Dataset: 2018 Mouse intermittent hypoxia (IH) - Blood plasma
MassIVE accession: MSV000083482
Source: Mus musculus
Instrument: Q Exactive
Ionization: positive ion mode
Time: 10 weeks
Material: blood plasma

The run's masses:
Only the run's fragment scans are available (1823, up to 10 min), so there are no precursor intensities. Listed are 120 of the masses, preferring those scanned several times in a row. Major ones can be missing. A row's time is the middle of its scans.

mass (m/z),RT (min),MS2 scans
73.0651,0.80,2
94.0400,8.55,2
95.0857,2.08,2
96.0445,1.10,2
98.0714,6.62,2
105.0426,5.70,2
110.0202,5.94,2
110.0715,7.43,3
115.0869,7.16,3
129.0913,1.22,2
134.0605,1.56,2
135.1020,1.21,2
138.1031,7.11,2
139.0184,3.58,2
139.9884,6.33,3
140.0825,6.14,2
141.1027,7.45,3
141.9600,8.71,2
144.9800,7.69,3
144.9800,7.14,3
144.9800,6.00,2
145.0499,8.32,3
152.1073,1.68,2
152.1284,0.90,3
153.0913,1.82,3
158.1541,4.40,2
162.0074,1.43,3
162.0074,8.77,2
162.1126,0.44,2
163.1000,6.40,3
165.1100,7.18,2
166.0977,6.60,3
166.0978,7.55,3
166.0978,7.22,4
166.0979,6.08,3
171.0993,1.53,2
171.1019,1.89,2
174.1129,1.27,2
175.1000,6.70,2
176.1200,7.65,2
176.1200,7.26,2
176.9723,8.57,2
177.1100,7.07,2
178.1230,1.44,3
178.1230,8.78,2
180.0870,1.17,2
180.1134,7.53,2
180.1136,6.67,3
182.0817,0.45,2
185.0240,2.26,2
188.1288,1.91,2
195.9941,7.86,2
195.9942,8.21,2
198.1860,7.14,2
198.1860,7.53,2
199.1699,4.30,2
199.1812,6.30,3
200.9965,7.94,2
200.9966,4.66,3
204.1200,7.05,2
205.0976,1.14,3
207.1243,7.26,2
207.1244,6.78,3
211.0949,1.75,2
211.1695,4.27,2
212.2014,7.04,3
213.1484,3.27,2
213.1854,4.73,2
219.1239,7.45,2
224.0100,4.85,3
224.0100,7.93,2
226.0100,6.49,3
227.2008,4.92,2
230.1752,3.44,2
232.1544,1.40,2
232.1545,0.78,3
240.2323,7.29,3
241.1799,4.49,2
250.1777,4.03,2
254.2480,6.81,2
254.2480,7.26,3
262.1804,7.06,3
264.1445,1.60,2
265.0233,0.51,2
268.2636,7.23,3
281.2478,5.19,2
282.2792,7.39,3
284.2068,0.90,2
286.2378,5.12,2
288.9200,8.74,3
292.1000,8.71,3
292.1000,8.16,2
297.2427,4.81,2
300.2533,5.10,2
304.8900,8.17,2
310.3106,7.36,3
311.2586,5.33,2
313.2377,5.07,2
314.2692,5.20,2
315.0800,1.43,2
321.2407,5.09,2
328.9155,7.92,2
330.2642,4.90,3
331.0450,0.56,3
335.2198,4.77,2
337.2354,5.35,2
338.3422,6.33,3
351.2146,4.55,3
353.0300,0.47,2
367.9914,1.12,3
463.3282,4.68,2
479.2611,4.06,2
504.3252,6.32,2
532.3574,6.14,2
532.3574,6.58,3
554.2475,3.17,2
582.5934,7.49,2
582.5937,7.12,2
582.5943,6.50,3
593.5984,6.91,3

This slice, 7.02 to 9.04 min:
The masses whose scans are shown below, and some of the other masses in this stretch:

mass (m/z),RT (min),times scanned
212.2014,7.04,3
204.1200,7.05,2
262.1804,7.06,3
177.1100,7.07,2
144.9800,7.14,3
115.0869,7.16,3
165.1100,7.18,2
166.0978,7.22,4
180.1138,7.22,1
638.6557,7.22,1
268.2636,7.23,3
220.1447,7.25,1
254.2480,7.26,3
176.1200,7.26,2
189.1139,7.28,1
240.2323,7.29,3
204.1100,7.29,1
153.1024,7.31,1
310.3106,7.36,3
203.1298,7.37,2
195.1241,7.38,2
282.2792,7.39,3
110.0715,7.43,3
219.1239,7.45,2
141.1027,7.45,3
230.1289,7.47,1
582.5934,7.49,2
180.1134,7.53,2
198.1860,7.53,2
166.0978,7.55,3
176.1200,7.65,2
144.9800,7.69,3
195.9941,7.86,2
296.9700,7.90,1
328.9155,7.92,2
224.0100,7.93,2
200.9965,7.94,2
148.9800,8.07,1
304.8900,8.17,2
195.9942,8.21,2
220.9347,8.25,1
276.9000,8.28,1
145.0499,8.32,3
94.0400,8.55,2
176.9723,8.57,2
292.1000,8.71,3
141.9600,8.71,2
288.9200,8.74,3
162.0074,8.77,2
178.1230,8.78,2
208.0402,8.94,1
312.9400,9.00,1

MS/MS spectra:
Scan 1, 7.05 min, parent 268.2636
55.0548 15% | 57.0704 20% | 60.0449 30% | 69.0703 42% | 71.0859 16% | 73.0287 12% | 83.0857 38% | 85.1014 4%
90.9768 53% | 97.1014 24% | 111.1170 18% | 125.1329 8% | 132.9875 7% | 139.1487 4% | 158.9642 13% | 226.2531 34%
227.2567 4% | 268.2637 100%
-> Tentative composition C17H34NO+. (p = 0.88).
Peak formulas, by exact mass: 268.2637 C17H34NO+ (precursor); 226.2531 C15H32N+ (loss of C2H2O); 139.1487 C10H19+; 125.1329 C9H17+; 111.1170 C8H15+; 97.1014 C7H13+; 85.1014 C6H13+; 83.0857 C6H11+; 71.0859 C5H11+; 69.0703 C5H9+; 60.0449 C2H6NO+; 57.0704 C4H9+; 55.0548 C4H7+

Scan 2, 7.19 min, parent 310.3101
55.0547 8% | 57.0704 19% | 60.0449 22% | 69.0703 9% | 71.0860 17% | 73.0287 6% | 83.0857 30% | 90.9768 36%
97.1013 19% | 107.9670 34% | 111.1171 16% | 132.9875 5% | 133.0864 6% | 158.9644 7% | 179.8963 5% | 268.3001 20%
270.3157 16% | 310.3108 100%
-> Tentative composition C20H40NO+. Possibly formed in the source. (p = 0.81).
Peak formulas, by exact mass: 310.3108 C20H40NO+ (precursor); 268.3001 C18H38N+ (loss of C2H2O); 111.1171 C8H15+; 97.1013 C7H13+; 83.0857 C6H11+; 71.0860 C5H11+; 69.0703 C5H9+; 60.0449 C2H6NO+; 57.0704 C4H9+; 55.0547 C4H7+

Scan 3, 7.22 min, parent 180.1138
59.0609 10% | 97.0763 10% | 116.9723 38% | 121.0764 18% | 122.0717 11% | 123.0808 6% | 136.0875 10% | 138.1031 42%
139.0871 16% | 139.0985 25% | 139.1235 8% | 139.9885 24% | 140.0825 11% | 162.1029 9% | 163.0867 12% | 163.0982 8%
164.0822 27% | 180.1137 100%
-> Tentative composition C9H14N3O+. A better scan would help confirm this. (p = 0.82).
Peak formulas, by exact mass: 180.1137 C9H14N3O+ (precursor); 164.0822 C8H10N3O+ (loss of CH4); 163.0867 C9H11N2O+ (loss of NH3); 162.1029 C9H12N3+ (loss of H2O); 140.0825 C6H10N3O+ (loss of C3H4); 139.0871 C7H11N2O+ (loss of C2H3N); 138.1031 C7H12N3+ (loss of C2H2O); 136.0875 C7H10N3+ (loss of C2H4O); 123.0808 C8H11O+ (loss of CH3N3); 122.0717 C6H8N3+ (loss of C3H6O); 121.0764 C7H9N2+ (loss of C2H5NO); 97.0763 C5H9N2+ (loss of C4H5NO); 59.0609 C2H7N2+

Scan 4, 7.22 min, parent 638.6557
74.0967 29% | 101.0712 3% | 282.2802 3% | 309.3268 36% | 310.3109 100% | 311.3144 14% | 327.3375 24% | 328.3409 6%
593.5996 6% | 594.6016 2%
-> Small ions: 74.0967 C4H12N+. Formula candidates: C40H84N3O2+ 0.18.

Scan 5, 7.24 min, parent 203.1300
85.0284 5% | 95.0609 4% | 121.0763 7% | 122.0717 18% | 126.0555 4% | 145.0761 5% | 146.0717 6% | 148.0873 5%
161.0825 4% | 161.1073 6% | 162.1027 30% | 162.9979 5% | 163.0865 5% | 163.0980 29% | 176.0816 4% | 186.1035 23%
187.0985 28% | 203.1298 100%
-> Tentative composition C11H15N4+. A better scan would help confirm this. (p = 0.85).
Peak formulas, by exact mass: 203.1298 C11H15N4+ (precursor); 187.0985 C10H11N4+ (loss of CH4); 186.1035 C11H12N3+ (loss of NH3); 163.0980 C8H11N4+ (loss of C3H4); 162.1027 C9H12N3+ (loss of C2H3N); 161.1073 C10H13N2+ (loss of CH2N2); 161.0825 C8H9N4+ (loss of C3H6); 148.0873 C8H10N3+ (loss of C3H5N); 146.0717 C8H8N3+ (loss of C3H7N); 145.0761 C9H9N2+ (loss of C2H6N2); 122.0717 C6H8N3+ (loss of C5H7N); 121.0763 C7H9N2+ (loss of C4H6N2); 95.0609 C5H7N2+

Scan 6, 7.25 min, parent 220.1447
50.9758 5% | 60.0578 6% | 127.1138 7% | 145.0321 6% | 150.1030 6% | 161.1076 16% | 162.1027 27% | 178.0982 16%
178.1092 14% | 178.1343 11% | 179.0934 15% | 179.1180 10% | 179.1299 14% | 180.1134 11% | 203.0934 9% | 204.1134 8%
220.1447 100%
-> Tentative composition C12H18N3O+. (p = 0.65).
Peak formulas, by exact mass: 220.1447 C12H18N3O+ (precursor); 204.1134 C11H14N3O+ (loss of CH4); 180.1134 C9H14N3O+ (loss of C3H4); 179.1299 C11H17NO+•; 179.1180 C10H15N2O+ (loss of C2H3N); 178.1343 C10H16N3+ (loss of C2H2O); 178.0982 C9H12N3O+ (loss of C3H6); 162.1027 C9H12N3+ (loss of C3H6O); 161.1076 C10H13N2+ (loss of C2H5NO); 150.1030 C8H12N3+ (loss of C4H6O)

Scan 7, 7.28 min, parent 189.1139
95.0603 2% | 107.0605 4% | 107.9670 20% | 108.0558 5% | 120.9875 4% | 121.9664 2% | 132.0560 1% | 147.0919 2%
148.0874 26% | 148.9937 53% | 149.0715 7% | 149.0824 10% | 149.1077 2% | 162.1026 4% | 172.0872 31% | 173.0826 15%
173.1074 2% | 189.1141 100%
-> Tentative composition C10H13N4+. A better scan would help confirm this. (p = 0.80).
Peak formulas, by exact mass: 189.1141 C10H13N4+ (precursor); 173.0826 C9H9N4+ (loss of CH4); 172.0872 C10H10N3+ (loss of NH3); 162.1026 C9H12N3+ (loss of HCN); 149.0824 C7H9N4+ (loss of C3H4); 148.0874 C8H10N3+ (loss of C2H3N); 108.0558 C5H6N3+ (loss of C5H7N); 107.0605 C6H7N2+ (loss of C4H6N2)

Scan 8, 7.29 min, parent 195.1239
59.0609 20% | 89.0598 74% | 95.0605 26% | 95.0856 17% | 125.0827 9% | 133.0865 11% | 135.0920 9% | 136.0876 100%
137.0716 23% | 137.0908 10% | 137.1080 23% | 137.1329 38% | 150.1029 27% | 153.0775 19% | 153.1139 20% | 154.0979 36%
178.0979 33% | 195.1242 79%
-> Tentative composition C9H15N4O+. This ion alone may not settle the call. (p = 0.73).
Peak formulas, by exact mass: 195.1242 C9H15N4O+ (precursor); 178.0979 C9H12N3O+ (loss of NH3); 154.0979 C7H12N3O+ (loss of C2H3N); 153.1139 C7H13N4+ (loss of C2H2O); 153.0775 C6H9N4O+ (loss of C3H6); 150.1029 C8H12N3+ (loss of CH3NO); 137.1080 C8H13N2+ (loss of CH2N2O); 137.0716 C7H9N2O+ (loss of C2H6N2); 136.0876 C7H10N3+ (loss of C2H5NO); 135.0920 C8H11N2+ (loss of CH4N2O); 125.0827 C5H9N4+ (loss of C4H6O); 95.0856 C7H11+; 95.0605 C5H7N2+; 59.0609 C2H7N2+

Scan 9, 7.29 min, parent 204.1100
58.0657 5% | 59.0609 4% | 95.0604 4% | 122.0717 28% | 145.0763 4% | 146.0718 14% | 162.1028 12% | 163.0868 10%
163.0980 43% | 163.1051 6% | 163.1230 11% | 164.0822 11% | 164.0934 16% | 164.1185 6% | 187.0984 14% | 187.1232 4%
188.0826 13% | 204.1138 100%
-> Small ions: 164.1185 C9H14N3+, 163.0980 C8H11N4+, 162.1028 C9H12N3+, 122.0717 C6H8N3+, 95.0604 C5H7N2+, 59.0609 C2H7N2+, 58.0657 C3H8N+.

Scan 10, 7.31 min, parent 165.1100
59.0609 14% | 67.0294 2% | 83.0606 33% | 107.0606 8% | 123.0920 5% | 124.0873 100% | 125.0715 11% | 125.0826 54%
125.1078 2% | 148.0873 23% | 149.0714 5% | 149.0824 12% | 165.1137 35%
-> Small ions: 83.0606 C4H7N2+, 59.0609 C2H7N2+.

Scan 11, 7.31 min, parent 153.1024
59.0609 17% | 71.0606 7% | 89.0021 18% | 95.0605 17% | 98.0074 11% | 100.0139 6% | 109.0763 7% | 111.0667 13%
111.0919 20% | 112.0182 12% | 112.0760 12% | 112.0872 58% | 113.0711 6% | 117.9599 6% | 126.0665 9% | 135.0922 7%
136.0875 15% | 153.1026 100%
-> Tentative composition C8H13N2O+.

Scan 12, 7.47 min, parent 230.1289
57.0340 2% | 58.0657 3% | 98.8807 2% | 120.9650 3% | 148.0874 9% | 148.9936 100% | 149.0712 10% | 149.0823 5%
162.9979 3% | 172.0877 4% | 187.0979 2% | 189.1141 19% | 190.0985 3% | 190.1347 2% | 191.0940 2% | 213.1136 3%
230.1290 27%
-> Small ions: 148.0874 C8H10N3+.

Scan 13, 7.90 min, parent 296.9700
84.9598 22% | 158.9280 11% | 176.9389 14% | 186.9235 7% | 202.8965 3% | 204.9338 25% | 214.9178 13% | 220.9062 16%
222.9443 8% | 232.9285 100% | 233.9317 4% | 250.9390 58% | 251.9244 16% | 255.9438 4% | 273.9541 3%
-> Reads as inorganic or metal-containing ion. (p = 0.80)

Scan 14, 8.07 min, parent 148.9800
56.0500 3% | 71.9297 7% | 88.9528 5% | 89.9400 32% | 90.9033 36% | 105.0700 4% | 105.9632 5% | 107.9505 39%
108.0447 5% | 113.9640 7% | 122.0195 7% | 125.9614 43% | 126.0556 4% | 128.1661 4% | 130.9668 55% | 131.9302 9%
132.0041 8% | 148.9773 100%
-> Reads as inorganic or metal-containing ion. (p = 0.80)

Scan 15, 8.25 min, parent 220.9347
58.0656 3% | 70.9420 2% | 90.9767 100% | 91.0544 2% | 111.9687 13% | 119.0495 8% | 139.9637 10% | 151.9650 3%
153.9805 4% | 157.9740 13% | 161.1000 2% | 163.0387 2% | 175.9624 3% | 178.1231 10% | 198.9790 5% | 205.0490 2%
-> Reads as inorganic or metal-containing ion. (p = 0.80)

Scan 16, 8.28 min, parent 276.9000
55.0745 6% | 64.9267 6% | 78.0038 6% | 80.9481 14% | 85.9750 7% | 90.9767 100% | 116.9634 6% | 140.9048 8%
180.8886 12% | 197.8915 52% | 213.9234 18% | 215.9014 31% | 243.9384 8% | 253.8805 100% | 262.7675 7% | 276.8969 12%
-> Reads as inorganic or metal-containing ion. (p = 0.65)

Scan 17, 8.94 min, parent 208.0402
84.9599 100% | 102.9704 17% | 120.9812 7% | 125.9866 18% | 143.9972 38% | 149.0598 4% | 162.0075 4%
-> Likely calcium adduct ion: CaC7H10N3O2+. (p = 0.80)

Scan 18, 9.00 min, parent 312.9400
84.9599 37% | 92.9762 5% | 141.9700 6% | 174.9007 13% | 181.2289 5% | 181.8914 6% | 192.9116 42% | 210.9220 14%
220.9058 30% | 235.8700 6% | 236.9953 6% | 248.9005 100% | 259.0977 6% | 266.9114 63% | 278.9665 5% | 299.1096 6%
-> Reads as inorganic or metal-containing ion. (p = 0.80)

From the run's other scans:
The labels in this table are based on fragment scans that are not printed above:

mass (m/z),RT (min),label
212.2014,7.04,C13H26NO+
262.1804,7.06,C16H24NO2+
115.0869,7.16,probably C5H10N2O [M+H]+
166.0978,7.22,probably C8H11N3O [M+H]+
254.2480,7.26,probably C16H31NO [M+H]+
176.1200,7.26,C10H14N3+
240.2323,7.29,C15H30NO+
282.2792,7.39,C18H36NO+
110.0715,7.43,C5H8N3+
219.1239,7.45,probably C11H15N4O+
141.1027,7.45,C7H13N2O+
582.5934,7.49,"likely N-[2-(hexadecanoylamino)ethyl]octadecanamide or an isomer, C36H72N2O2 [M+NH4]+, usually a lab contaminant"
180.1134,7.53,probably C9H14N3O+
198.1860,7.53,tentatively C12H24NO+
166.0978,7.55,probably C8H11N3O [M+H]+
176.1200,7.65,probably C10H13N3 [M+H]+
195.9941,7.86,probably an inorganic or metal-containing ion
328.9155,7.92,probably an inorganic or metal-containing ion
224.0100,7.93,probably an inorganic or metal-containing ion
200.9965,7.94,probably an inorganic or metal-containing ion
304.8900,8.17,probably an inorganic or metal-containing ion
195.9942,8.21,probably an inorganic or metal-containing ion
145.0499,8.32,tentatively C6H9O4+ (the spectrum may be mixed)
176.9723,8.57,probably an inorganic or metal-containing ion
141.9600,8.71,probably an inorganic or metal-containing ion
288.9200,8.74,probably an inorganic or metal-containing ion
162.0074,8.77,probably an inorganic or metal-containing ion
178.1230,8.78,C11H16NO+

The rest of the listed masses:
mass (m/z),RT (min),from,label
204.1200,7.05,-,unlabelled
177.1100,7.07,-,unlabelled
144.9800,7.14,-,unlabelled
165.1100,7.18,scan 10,unlabelled
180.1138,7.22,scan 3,tentatively C9H14N3O+
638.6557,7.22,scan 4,unlabelled
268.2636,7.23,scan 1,tentatively C17H34NO+
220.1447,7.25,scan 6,tentatively C12H18N3O+
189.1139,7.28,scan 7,tentatively C10H13N4+
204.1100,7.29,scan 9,unlabelled
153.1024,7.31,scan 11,tentatively C8H13N2O+
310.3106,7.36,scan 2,tentatively C20H40NO+
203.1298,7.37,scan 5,tentatively C11H15N4+
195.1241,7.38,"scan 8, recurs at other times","tentatively C9H15N4O+ (perhaps background, or a peak's tail)"
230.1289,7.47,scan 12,unlabelled
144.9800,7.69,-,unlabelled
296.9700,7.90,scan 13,probably an inorganic or metal-containing ion
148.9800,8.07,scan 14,probably an inorganic or metal-containing ion
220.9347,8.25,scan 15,probably an inorganic or metal-containing ion
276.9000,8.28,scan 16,probably an inorganic or metal-containing ion
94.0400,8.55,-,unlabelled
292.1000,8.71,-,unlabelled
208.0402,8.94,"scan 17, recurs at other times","probably a calcium adduct ion (perhaps background, or a peak's tail)"
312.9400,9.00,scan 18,probably an inorganic or metal-containing ion